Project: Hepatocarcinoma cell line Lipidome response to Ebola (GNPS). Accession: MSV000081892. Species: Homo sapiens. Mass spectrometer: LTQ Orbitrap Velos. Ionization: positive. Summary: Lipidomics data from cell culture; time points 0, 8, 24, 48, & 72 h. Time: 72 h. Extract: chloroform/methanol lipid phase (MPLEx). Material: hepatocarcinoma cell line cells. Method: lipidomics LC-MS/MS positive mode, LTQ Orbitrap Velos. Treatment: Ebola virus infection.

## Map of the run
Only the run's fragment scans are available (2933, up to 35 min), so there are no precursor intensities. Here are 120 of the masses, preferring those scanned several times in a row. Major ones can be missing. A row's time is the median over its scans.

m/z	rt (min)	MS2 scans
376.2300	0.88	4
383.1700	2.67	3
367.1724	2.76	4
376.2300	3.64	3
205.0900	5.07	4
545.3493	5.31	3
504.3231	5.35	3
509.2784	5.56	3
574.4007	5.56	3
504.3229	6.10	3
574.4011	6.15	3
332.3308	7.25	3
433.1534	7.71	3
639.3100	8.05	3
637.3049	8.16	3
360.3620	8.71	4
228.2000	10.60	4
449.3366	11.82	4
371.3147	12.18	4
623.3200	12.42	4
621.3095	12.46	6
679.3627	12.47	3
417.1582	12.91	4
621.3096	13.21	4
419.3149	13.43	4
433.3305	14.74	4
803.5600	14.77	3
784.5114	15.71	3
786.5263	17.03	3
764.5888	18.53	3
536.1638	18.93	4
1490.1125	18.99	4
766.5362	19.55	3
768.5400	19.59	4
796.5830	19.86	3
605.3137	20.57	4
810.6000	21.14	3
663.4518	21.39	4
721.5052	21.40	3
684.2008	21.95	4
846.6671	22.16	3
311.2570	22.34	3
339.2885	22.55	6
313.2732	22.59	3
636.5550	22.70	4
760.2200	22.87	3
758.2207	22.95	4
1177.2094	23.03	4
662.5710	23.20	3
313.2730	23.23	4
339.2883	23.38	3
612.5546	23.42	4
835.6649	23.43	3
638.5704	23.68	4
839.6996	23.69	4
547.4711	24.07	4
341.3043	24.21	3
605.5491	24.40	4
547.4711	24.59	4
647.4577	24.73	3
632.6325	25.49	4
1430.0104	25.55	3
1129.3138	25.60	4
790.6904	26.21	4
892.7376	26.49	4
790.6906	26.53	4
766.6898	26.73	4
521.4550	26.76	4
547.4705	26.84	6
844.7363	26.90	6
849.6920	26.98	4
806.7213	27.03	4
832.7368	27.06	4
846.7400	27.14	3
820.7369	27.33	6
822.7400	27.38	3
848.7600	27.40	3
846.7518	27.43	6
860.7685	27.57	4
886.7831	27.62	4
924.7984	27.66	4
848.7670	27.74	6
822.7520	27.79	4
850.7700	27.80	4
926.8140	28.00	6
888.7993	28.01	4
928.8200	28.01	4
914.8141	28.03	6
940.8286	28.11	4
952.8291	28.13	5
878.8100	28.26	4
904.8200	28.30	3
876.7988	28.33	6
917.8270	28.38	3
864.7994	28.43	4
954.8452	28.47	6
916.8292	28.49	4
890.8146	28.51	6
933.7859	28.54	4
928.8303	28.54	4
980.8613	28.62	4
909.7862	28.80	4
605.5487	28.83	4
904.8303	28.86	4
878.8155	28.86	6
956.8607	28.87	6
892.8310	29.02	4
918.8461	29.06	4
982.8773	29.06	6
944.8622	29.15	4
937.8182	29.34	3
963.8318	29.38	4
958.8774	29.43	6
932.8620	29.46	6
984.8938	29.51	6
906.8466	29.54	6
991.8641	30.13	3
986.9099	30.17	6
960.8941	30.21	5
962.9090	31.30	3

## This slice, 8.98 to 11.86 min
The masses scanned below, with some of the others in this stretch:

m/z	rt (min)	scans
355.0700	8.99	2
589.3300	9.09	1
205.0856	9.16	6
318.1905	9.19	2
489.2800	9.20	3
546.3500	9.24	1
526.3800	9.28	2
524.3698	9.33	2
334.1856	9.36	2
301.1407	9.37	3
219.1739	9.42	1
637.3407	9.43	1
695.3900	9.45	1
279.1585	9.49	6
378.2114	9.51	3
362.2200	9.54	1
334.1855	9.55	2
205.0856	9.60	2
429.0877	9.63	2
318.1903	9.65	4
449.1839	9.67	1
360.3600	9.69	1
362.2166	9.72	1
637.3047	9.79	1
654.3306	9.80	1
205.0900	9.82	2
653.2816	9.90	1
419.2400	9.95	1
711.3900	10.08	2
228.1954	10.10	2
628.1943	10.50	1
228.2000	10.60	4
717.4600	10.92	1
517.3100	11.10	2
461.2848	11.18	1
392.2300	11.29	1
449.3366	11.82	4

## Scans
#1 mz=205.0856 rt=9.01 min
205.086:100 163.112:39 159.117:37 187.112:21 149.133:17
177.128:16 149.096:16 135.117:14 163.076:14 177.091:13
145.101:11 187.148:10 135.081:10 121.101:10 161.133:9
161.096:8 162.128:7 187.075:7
Best ion formula, uncertain: C12H13O3+. A better scan would help confirm this.

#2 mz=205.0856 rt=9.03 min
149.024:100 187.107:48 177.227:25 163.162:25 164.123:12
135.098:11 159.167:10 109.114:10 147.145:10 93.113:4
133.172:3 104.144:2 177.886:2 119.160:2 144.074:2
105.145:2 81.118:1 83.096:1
Best ion formula, uncertain: C12H13O3+. Some main peaks are unassigned, so the spectrum may be mixed.

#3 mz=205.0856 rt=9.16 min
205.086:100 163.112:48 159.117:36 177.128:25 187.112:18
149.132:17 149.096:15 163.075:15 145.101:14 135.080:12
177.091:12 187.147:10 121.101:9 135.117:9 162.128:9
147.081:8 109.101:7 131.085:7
Best ion formula, uncertain: C12H13O3+. A better scan would help confirm this.

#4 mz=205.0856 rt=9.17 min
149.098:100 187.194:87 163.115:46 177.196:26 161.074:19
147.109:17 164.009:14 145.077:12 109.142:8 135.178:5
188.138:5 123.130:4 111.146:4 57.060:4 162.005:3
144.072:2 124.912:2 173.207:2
Best ion formula, uncertain: C12H13O3+. A better scan would help confirm this. Some main peaks are unassigned, so the spectrum may be mixed.

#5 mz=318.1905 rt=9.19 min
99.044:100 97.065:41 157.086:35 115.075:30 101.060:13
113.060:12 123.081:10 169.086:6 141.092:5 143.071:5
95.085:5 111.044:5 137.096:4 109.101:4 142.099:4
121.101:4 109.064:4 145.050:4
Ion C15H28NO6+, likely [M+NH4]+ of C15H24O6; structure open.
Possible structures for C15H24O6 [M+NH4]+ (probability): 11% CC=COC1C(C2COC(C)(C)O2)OC2OC(C)(C)OC21; 89% other
Annotated peaks: 95.085 C7H11+; 97.065 C6H9O+; 99.044 C5H7O2+; 101.060 C5H9O2+; 109.064 C7H9O+; 109.101 C8H13+; 111.044 C6H7O2+; 113.060 C6H9O2+; 115.075 C6H11O2+; 121.101 C9H13+; 123.081 C8H11O+; 137.096 C9H13O+; 141.092 C8H13O2+; 143.071 C7H11O3+; 157.086 C8H13O3+; 169.086 C9H13O3+

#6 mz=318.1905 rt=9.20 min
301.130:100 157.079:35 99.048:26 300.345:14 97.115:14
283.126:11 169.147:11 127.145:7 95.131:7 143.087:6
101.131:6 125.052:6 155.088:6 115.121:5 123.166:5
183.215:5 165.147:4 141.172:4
The ion is C15H28NO6+. A better scan would help confirm this. Some main peaks are unassigned, so the spectrum may be mixed.

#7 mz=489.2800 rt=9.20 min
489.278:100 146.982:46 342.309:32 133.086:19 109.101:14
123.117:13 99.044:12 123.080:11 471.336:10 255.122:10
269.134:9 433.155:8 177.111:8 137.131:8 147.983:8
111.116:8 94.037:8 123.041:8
Best ion formula, uncertain: C26H42NaO7+. A better scan would help confirm this.

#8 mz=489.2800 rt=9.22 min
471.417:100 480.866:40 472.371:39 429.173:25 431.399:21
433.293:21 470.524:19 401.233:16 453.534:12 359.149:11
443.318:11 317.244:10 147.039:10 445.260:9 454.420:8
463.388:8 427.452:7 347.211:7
Best ion formula, uncertain: C26H42NaO7+. A better scan would help confirm this. Some main peaks are unassigned, so the spectrum may be mixed.

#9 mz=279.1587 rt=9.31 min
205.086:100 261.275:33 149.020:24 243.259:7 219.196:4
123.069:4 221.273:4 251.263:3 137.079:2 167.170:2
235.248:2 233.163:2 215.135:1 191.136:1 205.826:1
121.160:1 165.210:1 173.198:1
Ion C16H23O4+, likely [M+H]+ of C16H22O4; structure open.
Possible structures for C16H22O4 [M+H]+ (probability): 34% Dibutyl phthalate, CCCCOC(=O)c1ccccc1C(=O)OCCCC; 3% Butyl isobutyl phthalate, CCCCOC(=O)c1ccccc1C(=O)OCC(C)C; 63% other
Annotated peaks: 205.086 C12H13O3+

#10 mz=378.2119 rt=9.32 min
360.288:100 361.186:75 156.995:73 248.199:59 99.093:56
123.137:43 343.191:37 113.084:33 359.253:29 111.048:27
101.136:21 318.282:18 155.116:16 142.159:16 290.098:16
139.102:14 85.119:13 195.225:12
Neutral losses: NH3 to 361.186. Small ions: 142.159 C9H20N+.

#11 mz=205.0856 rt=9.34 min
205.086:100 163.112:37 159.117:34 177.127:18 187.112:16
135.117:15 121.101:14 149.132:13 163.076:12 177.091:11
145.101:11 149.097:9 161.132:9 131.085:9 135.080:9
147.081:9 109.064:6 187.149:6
Best ion formula, uncertain: C12H13O3+. This spectrum alone may not be enough to confirm it.

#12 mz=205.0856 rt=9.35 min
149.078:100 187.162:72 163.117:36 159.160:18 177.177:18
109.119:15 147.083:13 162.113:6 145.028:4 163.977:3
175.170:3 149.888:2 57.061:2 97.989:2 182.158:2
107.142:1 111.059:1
Best ion formula, uncertain: C12H13O3+. May be an in-source fragment. Some main peaks are unassigned, so the spectrum may be mixed.

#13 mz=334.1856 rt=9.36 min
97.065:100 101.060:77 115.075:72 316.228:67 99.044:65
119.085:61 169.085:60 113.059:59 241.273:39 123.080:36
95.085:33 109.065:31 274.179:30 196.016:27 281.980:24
Best ion formula, uncertain: C15H28NO7+. This spectrum alone may not be enough to confirm it.
Annotated peaks: 95.085 C7H11+; 97.065 C6H9O+; 99.044 C5H7O2+; 101.060 C5H9O2+; 109.065 C7H9O+; 113.059 C6H9O2+; 115.075 C6H11O2+; 119.085 C9H11+; 123.080 C8H11O+; 169.085 C9H13O3+

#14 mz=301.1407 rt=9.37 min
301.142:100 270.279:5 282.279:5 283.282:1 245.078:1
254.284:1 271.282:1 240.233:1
Best ion formula, uncertain: C16H22NaO4+. A better scan would help confirm this.

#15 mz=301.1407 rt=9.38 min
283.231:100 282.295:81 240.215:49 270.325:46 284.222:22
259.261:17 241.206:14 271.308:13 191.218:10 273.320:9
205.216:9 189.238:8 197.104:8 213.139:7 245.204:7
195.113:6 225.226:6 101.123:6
Best ion formula, uncertain: C16H22NaO4+. A better scan would help confirm this. Some main peaks are unassigned, so the spectrum may be mixed.

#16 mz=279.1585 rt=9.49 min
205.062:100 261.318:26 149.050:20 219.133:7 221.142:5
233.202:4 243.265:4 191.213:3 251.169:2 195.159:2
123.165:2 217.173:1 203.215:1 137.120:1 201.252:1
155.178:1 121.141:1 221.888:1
The ion is C16H23O4+. A better scan would help confirm this. Some main peaks are unassigned, so the spectrum may be mixed.

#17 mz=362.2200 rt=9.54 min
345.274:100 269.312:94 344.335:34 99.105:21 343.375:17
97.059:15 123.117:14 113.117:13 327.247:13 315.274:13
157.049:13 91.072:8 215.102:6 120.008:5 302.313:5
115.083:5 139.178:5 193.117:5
Small ions: 157.049 C7H9O4+, 123.117 C9H15+.

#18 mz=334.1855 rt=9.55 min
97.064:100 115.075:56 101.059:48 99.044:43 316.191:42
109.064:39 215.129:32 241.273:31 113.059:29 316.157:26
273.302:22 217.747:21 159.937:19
Tentative formulas, best first: C15H28NO7+ 0.54. Under C15H28NO7+: assigned product ions: 115.075 C6H11O2+, 113.059 C6H9O2+, 109.064 C7H9O+, 101.059 C5H9O2+, 99.044 C5H7O2+, 97.064 C6H9O+.

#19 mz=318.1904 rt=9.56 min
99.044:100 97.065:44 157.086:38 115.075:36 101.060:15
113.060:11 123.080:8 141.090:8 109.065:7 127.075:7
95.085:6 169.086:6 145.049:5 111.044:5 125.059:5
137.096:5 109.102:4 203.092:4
Ion C15H28NO6+, likely [M+NH4]+ of C15H24O6; structure open.
Possible structures for C15H24O6 [M+NH4]+ (probability): 11% CC=COC1C(C2COC(C)(C)O2)OC2OC(C)(C)OC21; 89% other
Annotated peaks: 95.085 C7H11+; 97.065 C6H9O+; 99.044 C5H7O2+; 101.060 C5H9O2+; 109.065 C7H9O+; 111.044 C6H7O2+; 113.060 C6H9O2+; 115.075 C6H11O2+; 123.080 C8H11O+; 125.059 C7H9O2+; 127.075 C7H11O2+; 137.096 C9H13O+; 141.090 C8H13O2+; 145.049 C6H9O4+; 157.086 C8H13O3+; 169.086 C9H13O3+

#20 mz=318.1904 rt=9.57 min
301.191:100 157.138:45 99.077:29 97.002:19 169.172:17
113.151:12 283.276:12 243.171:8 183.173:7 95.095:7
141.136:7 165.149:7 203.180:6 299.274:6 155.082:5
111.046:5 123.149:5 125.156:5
The ion is C15H28NO6+. A better scan would help confirm this. Some main peaks are unassigned, so the spectrum may be mixed.

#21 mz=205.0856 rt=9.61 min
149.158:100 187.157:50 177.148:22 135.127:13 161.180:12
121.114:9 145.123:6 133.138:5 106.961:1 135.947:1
Best ion formula, uncertain: C12H13O3+. A better scan would help confirm this. Some main peaks are unassigned, so the spectrum may be mixed.

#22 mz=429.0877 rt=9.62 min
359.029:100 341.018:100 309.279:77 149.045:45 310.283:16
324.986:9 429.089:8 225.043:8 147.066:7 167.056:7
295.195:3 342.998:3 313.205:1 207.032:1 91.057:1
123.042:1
Reads as siloxane background ion.

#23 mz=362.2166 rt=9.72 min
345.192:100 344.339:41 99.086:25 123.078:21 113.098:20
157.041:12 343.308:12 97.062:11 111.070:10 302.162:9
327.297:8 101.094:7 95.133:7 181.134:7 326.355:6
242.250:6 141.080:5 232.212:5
The ion is C17H32NO7+. A better scan would help confirm this.

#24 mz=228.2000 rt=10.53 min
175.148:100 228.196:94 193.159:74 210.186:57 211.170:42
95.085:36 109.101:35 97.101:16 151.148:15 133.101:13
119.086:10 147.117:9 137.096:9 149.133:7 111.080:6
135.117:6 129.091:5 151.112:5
Unassigned.

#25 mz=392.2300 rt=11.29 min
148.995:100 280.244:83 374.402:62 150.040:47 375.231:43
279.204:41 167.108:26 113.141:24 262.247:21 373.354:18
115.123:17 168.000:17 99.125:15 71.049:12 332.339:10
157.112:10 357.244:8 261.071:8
Small ions: 115.123 C6H15N2+, 71.049 C4H7O+.

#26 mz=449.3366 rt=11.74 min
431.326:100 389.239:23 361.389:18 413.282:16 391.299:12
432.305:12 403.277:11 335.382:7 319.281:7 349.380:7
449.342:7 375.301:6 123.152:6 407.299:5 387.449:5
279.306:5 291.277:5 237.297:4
The ion is C26H45N2O4+.
Annotated peaks: 375.301 C23H39N2O2+; 431.326 C26H43N2O3+; 449.342 precursor

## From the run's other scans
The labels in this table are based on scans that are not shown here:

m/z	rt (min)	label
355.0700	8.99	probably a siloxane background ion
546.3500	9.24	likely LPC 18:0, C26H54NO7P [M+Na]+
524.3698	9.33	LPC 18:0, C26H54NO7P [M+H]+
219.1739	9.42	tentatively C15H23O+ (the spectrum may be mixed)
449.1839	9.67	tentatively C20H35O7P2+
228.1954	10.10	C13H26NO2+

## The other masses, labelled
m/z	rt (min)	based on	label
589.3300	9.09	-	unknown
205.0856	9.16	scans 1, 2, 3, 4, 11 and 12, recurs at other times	tentatively C12H13O3+ (perhaps background, or a peak's tail)
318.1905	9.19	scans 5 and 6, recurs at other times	probably C15H24O6 [M+NH4]+ (perhaps background, or a peak's tail)
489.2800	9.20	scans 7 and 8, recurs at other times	tentatively C26H42NaO7+ (perhaps background, or a peak's tail)
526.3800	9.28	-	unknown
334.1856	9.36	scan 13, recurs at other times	tentatively C15H28NO7+ (perhaps background, or a peak's tail)
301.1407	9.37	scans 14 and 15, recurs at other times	tentatively C16H22NaO4+ (perhaps background, or a peak's tail)
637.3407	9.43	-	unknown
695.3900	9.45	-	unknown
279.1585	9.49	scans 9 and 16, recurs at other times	probably C16H22O4 [M+H]+ (perhaps background, or a peak's tail)
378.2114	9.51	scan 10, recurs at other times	unknown (perhaps background, or a peak's tail)
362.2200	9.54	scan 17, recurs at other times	unknown (perhaps background, or a peak's tail)
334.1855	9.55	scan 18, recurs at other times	unknown (perhaps background, or a peak's tail)
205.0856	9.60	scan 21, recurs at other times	tentatively C12H13O3+ (the spectrum may be mixed) (perhaps background, or a peak's tail)
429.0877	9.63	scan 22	probably a siloxane background ion
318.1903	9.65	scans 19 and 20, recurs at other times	probably C15H24O6 [M+NH4]+ (perhaps background, or a peak's tail)
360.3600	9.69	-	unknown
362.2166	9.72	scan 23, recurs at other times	probably C17H32NO7+ (perhaps background, or a peak's tail)
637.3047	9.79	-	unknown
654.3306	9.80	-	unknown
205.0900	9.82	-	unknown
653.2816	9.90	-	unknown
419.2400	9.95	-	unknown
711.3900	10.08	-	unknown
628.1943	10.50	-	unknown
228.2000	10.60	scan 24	unknown
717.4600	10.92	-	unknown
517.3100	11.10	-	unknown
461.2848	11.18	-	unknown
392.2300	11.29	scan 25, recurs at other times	unknown (perhaps background, or a peak's tail)
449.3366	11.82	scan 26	C26H45N2O4+